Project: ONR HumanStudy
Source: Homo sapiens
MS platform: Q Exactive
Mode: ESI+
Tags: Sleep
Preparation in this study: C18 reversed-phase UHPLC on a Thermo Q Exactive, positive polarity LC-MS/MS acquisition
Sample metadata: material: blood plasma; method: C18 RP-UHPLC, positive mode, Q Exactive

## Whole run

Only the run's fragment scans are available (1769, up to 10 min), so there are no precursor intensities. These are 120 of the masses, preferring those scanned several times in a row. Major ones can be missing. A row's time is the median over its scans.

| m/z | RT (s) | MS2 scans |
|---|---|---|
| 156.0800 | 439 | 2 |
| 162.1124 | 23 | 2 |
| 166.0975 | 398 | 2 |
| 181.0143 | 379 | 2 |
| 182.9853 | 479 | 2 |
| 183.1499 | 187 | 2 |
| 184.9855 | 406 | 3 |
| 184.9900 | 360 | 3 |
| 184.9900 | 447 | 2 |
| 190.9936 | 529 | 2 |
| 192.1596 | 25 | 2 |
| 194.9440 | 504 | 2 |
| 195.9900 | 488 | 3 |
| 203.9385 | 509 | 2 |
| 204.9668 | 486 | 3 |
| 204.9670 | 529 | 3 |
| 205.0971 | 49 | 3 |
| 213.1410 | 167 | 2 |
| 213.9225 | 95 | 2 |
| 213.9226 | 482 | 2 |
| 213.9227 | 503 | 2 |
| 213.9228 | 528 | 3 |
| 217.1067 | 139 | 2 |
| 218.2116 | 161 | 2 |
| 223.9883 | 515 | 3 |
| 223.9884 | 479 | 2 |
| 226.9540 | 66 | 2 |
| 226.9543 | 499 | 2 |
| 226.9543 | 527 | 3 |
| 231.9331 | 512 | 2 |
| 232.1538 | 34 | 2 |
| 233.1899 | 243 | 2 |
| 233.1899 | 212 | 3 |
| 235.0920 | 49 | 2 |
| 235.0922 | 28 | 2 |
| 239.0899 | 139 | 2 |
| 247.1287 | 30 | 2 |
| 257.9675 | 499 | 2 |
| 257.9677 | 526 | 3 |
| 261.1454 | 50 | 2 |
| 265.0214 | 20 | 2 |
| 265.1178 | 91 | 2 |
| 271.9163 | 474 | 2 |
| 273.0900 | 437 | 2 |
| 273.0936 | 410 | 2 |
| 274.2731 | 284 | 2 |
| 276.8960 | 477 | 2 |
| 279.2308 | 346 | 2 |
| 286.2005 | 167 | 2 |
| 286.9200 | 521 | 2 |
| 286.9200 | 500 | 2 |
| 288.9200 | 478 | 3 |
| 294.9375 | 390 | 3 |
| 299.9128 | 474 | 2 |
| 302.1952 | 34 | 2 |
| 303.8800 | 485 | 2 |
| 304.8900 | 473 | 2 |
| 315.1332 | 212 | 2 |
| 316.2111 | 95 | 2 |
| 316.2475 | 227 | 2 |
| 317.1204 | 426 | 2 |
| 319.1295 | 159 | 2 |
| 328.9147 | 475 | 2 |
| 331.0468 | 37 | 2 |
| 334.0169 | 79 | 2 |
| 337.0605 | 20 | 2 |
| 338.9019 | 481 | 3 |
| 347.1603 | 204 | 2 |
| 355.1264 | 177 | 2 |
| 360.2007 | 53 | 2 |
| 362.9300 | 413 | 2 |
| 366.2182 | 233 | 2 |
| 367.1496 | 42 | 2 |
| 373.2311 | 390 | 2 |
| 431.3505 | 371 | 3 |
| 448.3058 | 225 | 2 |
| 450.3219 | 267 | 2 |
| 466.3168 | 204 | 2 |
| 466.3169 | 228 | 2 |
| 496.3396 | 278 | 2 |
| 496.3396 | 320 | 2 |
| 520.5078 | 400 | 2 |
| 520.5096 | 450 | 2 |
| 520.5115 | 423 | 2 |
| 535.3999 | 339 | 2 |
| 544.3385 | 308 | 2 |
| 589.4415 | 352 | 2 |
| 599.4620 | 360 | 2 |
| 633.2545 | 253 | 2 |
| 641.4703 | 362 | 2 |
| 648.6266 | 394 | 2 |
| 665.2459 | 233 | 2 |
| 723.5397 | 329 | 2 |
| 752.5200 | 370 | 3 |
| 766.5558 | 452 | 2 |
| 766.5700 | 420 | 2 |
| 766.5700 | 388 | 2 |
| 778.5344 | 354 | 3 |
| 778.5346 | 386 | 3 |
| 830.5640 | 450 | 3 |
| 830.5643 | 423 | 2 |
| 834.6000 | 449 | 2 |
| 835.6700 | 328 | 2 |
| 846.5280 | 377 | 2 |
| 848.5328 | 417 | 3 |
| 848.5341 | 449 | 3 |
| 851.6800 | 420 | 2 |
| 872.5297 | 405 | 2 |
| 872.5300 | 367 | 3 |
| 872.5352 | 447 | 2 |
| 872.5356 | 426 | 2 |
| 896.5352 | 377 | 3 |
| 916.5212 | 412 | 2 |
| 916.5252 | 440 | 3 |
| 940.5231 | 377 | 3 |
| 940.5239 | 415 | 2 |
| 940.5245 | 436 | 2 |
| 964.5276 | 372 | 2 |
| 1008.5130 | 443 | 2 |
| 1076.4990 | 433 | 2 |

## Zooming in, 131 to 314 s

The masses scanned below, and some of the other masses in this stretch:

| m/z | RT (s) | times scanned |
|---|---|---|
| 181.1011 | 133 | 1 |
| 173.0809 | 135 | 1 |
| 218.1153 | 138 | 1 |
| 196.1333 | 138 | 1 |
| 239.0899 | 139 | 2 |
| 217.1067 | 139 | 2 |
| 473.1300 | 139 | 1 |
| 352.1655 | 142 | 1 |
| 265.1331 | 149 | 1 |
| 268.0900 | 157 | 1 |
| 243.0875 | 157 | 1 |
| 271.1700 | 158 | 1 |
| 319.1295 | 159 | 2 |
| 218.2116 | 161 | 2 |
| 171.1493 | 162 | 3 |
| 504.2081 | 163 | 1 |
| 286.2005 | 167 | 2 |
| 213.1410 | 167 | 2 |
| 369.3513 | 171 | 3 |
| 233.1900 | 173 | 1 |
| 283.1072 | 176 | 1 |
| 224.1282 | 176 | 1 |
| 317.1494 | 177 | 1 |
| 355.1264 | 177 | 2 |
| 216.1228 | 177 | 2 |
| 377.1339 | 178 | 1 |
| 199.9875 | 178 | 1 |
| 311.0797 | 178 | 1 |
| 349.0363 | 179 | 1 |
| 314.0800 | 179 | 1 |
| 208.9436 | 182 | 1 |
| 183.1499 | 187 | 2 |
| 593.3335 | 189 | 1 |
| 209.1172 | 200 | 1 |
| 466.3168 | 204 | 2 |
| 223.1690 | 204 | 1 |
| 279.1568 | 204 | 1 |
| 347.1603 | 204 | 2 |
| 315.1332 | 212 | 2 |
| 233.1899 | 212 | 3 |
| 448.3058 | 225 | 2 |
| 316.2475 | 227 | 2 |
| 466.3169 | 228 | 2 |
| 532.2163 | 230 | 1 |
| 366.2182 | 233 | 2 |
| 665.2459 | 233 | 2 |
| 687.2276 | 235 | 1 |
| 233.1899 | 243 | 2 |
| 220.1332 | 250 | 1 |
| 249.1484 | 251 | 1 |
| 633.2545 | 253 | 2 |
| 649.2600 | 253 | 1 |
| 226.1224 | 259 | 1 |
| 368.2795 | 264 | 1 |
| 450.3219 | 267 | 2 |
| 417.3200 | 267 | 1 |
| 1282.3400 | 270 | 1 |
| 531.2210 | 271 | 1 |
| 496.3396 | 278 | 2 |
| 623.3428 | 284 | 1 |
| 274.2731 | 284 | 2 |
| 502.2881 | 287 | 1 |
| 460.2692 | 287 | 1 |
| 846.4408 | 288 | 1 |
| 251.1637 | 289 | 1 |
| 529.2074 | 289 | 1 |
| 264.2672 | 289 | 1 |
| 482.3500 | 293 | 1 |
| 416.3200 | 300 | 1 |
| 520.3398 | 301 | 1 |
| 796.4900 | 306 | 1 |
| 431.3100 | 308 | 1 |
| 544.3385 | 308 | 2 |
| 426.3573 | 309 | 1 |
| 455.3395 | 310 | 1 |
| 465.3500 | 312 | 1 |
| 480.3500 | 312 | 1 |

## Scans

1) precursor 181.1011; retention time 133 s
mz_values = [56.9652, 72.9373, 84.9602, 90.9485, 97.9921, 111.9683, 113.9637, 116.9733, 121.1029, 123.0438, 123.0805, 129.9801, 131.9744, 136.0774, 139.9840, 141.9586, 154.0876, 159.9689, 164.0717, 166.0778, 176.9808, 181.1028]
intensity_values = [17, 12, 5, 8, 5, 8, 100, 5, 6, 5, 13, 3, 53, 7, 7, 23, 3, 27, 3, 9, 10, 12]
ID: Best ion formula, uncertain: C14H13+. This ion alone may not settle the call. Much of the strong signal is not assigned to this ion.

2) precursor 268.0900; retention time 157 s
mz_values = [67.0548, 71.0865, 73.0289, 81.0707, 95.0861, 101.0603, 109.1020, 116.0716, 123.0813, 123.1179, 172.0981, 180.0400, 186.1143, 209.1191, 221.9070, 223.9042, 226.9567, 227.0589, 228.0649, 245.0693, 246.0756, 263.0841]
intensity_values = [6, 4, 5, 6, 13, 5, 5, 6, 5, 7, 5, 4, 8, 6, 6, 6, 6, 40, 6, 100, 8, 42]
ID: By mass alone: 116.0716 C5H10NO2+, 101.0603 C5H9O2+, 73.0289 C3H5O2+, 67.0548 C5H7+.

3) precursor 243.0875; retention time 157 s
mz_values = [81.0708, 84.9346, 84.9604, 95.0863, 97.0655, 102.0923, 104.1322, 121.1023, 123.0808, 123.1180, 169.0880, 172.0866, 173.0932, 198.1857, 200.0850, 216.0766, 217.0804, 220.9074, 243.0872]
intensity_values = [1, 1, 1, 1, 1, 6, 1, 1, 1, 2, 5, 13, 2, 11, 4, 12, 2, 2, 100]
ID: C12H10N4O2, seen as [M+H]+; assigned to lumichrome, Cc1cc2nc3[nH]c(=O)[nH]c(=O)c3nc2cc1C.

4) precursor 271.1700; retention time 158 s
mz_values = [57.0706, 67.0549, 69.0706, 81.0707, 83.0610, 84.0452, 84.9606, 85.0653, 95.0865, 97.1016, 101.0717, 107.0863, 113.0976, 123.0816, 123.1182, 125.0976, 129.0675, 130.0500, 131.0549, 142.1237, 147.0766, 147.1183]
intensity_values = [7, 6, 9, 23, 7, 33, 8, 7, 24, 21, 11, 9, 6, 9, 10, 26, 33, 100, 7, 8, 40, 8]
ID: By mass alone: 107.0863 C8H11+, 97.1016 C7H13+, 95.0865 C7H11+, 85.0653 C5H9O+, 83.0610 C4H7N2+, 81.0707 C6H9+, 69.0706 C5H9+, 67.0549 C5H7+, 57.0706 C4H9+.

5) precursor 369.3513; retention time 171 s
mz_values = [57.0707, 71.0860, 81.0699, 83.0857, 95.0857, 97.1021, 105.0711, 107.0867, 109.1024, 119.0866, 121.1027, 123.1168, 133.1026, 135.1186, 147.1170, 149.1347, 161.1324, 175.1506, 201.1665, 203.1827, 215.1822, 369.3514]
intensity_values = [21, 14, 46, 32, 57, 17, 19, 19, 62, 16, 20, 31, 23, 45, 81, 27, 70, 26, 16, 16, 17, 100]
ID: Ion formula C27H45+; adduct and structure open. Likely class: Steroids and steroid derivatives. This scan alone may not settle the call.
Annotated peaks:
m/z 369.3514 C27H45+ precursor
m/z 161.1324 C12H17+
m/z 147.1170 C11H15+
m/z 123.1168 C9H15+
m/z 97.1021 C7H13+
m/z 95.0857 C7H11+
m/z 83.0857 C6H11+
m/z 81.0699 C6H9+
m/z 71.0860 C5H11+
m/z 57.0707 C4H9+
Ranked candidates for C27H48O2 [M+H-2H2O]+:
5-beta-cholestan-3-beta,6-beta-diol, CC(C)CCCC(C)C1CCC2C3CC(O)C4CC(O)CCC4(C)C3CCC12C: 0.13
something else: 0.87

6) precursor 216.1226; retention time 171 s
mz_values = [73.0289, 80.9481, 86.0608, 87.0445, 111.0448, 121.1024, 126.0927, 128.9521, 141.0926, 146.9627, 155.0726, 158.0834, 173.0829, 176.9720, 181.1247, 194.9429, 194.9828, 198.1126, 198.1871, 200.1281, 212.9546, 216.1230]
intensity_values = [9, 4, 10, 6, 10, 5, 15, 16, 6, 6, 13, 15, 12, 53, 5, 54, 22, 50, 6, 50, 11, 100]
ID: Best ion formula, uncertain: C10H18NO4+. This scan alone may not settle the call.

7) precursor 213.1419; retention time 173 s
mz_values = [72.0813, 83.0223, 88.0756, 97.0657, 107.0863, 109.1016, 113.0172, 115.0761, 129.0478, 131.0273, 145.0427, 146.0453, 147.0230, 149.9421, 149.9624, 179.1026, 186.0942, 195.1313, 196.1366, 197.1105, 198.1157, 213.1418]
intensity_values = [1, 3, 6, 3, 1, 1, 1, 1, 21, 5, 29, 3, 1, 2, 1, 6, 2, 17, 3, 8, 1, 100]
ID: Precursor loses H2O to 195.1313.

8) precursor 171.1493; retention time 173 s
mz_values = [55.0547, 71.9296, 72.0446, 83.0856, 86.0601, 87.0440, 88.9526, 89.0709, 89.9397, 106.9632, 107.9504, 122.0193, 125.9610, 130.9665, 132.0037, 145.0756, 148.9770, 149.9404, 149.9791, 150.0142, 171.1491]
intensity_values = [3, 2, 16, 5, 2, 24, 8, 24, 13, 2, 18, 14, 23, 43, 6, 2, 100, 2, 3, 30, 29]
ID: Best ion formula, uncertain: C9H19N2O+. Much of the strong signal is not assigned to this ion.

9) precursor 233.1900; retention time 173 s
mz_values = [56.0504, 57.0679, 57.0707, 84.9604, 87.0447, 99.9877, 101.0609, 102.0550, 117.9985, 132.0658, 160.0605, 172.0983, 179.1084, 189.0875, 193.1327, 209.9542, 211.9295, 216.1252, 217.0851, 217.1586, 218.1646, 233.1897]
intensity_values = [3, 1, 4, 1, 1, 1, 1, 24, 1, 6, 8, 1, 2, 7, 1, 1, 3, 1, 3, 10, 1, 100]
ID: Best ion formula, uncertain: C16H25O+. This spectrum alone may not be enough to confirm it.

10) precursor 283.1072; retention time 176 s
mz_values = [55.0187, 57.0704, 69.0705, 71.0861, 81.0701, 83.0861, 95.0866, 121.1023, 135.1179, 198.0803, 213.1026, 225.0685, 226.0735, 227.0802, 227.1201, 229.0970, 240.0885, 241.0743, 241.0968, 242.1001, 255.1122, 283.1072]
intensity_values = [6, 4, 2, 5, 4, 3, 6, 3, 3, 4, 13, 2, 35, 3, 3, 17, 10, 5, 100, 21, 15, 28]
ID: Best ion formula, uncertain: C16H15N2O3+. This ion alone may not settle the call.
Annotated peaks:
m/z 283.1072 C16H15N2O3+ precursor
m/z 255.1122 C15H15N2O2+ loss of CO
m/z 241.0968 C14H13N2O2+ loss of C2H2O
m/z 229.0970 C13H13N2O2+ loss of C3H2O
m/z 226.0735 C13H10N2O2+•
m/z 213.1026 C13H13N2O+ loss of C3H2O2
m/z 81.0701 C6H9+
m/z 57.0704 C4H9+
m/z 55.0187 C3H3O+

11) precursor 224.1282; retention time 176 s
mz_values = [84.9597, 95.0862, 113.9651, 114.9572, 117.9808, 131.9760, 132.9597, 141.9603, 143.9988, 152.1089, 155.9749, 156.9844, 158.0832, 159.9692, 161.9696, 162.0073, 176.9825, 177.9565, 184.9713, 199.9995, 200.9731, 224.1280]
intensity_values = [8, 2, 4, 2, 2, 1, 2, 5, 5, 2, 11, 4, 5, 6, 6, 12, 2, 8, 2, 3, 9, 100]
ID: Precursor loses C5H7NO3 to 95.0862. By mass alone: 95.0862 C7H11+.

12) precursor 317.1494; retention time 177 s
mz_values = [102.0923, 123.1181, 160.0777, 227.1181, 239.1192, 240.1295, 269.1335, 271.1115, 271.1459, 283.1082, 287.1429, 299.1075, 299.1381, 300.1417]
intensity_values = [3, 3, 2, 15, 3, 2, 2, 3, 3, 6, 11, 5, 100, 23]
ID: Best ion formula, uncertain: C17H21N2O4+.
Annotated peaks:
m/z 299.1381 C17H19N2O3+ loss of H2O
m/z 283.1082 C16H15N2O3+
m/z 227.1181 C14H15N2O+ loss of C3H6O3

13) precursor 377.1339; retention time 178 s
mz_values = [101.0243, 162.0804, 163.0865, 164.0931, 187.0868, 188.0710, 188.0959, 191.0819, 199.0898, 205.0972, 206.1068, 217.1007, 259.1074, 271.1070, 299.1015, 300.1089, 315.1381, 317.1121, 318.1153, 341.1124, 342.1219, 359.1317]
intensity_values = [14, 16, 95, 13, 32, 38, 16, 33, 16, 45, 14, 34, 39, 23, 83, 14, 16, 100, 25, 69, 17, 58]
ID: Reads as calcium adduct ion (CaC18H27NO3S+).

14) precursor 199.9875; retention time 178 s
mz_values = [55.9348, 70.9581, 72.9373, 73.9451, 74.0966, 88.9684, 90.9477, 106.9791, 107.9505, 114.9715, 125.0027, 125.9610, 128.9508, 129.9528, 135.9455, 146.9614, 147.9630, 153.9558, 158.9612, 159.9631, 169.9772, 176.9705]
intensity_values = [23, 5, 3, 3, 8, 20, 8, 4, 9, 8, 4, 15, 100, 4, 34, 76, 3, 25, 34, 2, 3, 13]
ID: Reads as inorganic or metal-containing ion.

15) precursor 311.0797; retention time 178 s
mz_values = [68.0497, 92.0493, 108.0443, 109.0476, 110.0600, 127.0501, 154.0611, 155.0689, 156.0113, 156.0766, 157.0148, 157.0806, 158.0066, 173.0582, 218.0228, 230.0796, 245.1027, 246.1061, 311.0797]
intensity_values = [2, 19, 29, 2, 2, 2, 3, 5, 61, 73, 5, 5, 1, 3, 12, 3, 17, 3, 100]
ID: [M+H]+ of Sulfadimethoxine (C12H14N4O4S); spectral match. n1c(NS(=O)(=O)c2ccc(N)cc2)cc(OC)nc1OC Alternative with the same formula: Sulfadoxine (COc1ncnc(NS(=O)(=O)c2ccc(N)cc2)c1OC). Belongs to Benzenoids / Benzene and substituted derivatives.
Annotated peaks:
m/z 311.0797 C12H15N4O4S+ precursor
m/z 245.1027 C12H13N4O2+ loss of H2O2S
m/z 218.0228 C6H8N3O4S+ loss of C6H7N
m/z 156.0766 C6H10N3O2+ loss of C6H5NO2S
m/z 156.0113 C6H6NO2S+ loss of C6H9N3O2
m/z 154.0611 C6H8N3O2+ loss of C6H7NO2S
m/z 127.0501 C5H7N2O2+ loss of C7H8N2O2S
m/z 110.0600 C6H8NO+
m/z 108.0443 C6H6NO+
m/z 92.0493 C6H6N+

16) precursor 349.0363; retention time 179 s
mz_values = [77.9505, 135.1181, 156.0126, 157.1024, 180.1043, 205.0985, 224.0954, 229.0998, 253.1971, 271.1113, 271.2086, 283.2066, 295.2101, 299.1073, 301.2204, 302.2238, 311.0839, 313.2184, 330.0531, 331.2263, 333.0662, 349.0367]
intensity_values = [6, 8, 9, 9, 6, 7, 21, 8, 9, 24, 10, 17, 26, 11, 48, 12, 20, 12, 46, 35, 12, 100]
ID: Appears at about the same time as scan 15, and the two masses fit one molecule, C12H14N4O4S, as [M+H]+ there and [M+K]+ here. That would make the ion C12H14KN4O4S+.

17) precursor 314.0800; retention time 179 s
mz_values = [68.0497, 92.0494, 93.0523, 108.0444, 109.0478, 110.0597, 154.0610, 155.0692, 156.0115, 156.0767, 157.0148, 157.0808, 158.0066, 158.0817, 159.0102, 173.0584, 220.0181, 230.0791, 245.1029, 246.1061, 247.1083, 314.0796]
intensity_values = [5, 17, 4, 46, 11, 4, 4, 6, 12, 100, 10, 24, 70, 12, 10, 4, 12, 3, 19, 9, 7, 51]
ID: Tentative formulas, best first: C12H16N3O5S+, score 0.38. By mass alone: 92.0494 C6H6N+.

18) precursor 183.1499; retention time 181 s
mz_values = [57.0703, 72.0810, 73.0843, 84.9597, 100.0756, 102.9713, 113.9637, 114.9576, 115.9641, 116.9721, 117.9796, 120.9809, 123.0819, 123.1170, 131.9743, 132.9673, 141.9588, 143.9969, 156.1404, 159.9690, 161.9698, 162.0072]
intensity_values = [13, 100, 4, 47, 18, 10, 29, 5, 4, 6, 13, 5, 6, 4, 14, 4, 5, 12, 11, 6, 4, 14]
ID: C10H19N2O+; most likely C10H18N2O as [M+H]+. No structure assigned. Much of the strong signal is not assigned to this ion.

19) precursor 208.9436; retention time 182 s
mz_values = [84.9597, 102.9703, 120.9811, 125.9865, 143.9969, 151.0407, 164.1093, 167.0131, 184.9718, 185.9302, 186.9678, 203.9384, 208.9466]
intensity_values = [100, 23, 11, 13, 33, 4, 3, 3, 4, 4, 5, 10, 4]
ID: Reads as inorganic or metal-containing ion.

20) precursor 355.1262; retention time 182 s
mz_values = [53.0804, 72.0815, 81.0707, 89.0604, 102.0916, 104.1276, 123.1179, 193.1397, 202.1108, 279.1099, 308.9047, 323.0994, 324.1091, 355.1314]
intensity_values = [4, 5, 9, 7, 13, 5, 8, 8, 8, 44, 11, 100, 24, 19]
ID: C17H20N2NaO5+; most likely C17H20N2O5 as [M+Na]+. No structure assigned.
Annotated peaks:
m/z 324.1091 C16H17N2NaO4+•
m/z 323.0994 C16H16N2NaO4+ loss of CH4O
m/z 279.1099 C15H16N2NaO2+ loss of C2H4O3
m/z 102.0916 C5H12NO+
m/z 81.0707 C6H9+
m/z 72.0815 C4H10N+

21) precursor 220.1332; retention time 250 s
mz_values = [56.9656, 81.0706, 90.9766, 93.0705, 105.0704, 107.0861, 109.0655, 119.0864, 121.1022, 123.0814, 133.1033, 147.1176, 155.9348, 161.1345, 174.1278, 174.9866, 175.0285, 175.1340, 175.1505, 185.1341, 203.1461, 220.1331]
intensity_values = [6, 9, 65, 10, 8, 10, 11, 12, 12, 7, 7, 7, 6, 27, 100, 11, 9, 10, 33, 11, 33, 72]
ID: C13H18NO2+; most likely C13H17NO2 as [M+H]+. No structure assigned.

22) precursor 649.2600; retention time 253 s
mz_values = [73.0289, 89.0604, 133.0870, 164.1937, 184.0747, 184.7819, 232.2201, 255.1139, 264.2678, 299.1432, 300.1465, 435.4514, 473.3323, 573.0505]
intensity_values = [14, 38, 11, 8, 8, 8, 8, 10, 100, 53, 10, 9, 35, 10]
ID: By mass alone: 89.0604 C4H9O2+, 73.0289 C3H5O2+. Commonly read as 89.0604 (polyethylene glycol unit), though other structures fit.

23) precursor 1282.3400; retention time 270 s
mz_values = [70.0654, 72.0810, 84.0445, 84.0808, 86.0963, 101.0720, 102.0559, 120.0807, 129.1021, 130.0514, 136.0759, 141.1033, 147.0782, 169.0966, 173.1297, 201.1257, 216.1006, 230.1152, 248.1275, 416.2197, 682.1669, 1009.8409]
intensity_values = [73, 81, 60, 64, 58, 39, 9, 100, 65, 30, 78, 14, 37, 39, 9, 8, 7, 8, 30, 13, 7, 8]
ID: By mass alone: 120.0807 C8H10N+, 102.0559 C4H8NO2+, 86.0963 C5H12N+, 84.0808 C5H10N+, 84.0445 C4H6NO+, 72.0810 C4H10N+, 70.0654 C4H8N+. Commonly read as 120.0807 (phenylalanine immonium), 86.0963 (leucine or isoleucine immonium), 84.0808 (lysine or pipecolate immonium), though other structures fit.

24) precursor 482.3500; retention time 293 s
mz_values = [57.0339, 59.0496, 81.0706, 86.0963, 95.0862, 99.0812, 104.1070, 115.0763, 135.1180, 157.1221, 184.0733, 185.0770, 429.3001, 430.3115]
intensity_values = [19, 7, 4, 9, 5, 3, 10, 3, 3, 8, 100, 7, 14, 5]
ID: By mass alone: 104.1070 C5H14NO+, 86.0963 C5H12N+, 59.0496 C3H7O+, 57.0339 C3H5O+.

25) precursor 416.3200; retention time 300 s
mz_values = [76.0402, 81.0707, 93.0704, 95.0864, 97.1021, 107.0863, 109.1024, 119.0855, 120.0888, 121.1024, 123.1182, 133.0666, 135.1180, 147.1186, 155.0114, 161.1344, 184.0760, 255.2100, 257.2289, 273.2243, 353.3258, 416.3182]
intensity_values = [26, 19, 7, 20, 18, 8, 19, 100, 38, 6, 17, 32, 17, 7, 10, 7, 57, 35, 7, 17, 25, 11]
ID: By mass alone: 119.0855 C9H11+, 107.0863 C8H11+, 97.1021 C7H13+, 95.0864 C7H11+, 93.0704 C7H9+, 81.0707 C6H9+, 76.0402 C2H6NO2+.

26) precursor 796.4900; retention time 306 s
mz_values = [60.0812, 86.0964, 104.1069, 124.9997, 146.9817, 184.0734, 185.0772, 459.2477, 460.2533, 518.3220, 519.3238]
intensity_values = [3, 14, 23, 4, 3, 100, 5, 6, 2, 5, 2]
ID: Best ion formula, uncertain: C44H72NNaO8P+. Likely class: Glycerophospholipids.
Annotated peaks:
m/z 104.1069 C5H14NO+
m/z 86.0964 C5H12N+

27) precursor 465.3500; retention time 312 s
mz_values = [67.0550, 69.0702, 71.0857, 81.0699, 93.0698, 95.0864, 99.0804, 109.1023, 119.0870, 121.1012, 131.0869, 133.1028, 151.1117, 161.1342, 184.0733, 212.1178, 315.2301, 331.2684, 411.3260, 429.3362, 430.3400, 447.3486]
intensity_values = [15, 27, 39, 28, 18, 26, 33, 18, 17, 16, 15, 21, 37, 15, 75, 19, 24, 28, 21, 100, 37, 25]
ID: By mass alone: 121.1012 C9H13+, 95.0864 C7H11+, 93.0698 C7H9+, 81.0699 C6H9+, 71.0857 C5H11+, 69.0702 C5H9+, 67.0550 C5H7+.

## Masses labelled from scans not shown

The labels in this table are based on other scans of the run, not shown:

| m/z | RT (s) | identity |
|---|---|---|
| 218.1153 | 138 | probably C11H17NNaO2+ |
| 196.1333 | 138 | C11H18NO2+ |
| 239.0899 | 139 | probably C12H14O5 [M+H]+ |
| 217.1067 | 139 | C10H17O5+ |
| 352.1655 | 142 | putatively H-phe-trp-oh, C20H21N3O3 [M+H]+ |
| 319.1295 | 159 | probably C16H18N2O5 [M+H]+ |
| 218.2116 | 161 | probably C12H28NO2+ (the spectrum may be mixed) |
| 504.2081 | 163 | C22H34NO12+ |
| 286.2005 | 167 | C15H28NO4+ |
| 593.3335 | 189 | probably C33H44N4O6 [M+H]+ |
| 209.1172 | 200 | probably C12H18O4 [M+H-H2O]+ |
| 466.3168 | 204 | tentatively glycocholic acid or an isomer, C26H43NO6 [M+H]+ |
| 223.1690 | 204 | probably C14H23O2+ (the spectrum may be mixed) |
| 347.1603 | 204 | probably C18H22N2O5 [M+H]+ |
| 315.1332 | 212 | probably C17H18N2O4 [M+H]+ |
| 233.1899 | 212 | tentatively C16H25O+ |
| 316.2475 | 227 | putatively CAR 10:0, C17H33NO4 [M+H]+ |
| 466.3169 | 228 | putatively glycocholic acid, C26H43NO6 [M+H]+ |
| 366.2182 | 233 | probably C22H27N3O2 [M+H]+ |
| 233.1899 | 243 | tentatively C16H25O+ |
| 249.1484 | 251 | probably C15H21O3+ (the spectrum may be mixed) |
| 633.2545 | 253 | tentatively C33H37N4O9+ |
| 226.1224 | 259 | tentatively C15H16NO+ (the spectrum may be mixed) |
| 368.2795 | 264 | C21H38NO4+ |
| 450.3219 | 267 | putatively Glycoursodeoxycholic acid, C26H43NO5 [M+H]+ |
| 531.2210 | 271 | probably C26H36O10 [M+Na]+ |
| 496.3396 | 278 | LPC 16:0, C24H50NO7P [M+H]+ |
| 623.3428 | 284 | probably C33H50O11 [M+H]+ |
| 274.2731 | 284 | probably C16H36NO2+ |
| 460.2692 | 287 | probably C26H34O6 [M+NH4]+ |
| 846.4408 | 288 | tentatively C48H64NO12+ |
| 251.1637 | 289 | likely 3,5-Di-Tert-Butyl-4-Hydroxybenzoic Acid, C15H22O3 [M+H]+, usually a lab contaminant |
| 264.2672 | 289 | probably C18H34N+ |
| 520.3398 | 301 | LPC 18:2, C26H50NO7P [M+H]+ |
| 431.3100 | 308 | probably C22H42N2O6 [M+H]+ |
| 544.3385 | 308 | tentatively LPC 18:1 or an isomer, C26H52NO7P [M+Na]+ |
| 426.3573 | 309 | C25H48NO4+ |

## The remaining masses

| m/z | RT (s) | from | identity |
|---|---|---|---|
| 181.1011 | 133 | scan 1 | tentatively C14H13+ (the spectrum may be mixed) |
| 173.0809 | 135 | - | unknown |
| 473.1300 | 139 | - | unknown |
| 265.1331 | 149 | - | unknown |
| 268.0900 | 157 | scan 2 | unknown |
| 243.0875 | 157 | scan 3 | likely lumichrome, C12H10N4O2 [M+H]+ |
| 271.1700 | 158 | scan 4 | unknown |
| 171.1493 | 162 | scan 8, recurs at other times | tentatively C9H19N2O+ (the spectrum may be mixed) (perhaps background, or a peak's tail) |
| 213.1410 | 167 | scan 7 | unknown |
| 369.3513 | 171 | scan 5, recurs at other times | probably C27H45+ (perhaps background, or a peak's tail) |
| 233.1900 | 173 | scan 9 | tentatively C16H25O+ |
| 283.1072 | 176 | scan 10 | tentatively C16H15N2O3+ |
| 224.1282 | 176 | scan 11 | unknown |
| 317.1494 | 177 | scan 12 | tentatively C17H21N2O4+ |
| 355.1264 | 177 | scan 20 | probably C17H20N2O5 [M+Na]+ |
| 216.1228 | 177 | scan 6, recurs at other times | tentatively C10H18NO4+ (perhaps background, or a peak's tail) |
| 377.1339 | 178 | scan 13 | probably a calcium adduct ion |
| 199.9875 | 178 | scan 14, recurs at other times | probably an inorganic or metal-containing ion (perhaps background, or a peak's tail) |
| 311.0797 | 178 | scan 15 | putatively Sulfadimethoxine or an isomer, C12H14N4O4S [M+H]+, often an added standard |
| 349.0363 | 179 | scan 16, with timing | probably [M+K]+ of the molecule that gives 311.0797 (putatively Sulfadimethoxine or an isomer), often an added standard |
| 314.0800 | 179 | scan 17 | unknown |
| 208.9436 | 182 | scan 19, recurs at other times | probably an inorganic or metal-containing ion (perhaps background, or a peak's tail) |
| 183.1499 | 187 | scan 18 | probably C10H18N2O [M+H]+ (the spectrum may be mixed) |
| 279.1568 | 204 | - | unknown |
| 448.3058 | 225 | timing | probably [M+H-H2O]+ of the molecule that gives 466.3169 (putatively glycocholic acid) |
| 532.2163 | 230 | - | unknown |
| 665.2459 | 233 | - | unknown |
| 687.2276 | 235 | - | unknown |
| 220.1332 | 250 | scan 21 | probably C13H17NO2 [M+H]+ |
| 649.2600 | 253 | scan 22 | unknown |
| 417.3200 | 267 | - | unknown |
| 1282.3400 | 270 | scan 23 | unknown |
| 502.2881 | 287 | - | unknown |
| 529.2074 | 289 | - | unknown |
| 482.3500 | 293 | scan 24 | unknown |
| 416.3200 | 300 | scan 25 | unknown |
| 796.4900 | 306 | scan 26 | tentatively C44H72NNaO8P+ |
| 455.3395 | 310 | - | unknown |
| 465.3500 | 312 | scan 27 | unknown |
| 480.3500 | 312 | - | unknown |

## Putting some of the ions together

- At 178 s, 2 masses probably come from one molecule, putatively Sulfadimethoxine or an isomer (C12H14N4O4S), often an added standard: 311.0797 [M+H]+ and 349.0363 [M+K]+.
- At 228 s, 2 masses probably come from one molecule, putatively glycocholic acid (C26H43NO6): 466.3169 [M+H]+ and 448.3058 [M+H-H2O]+.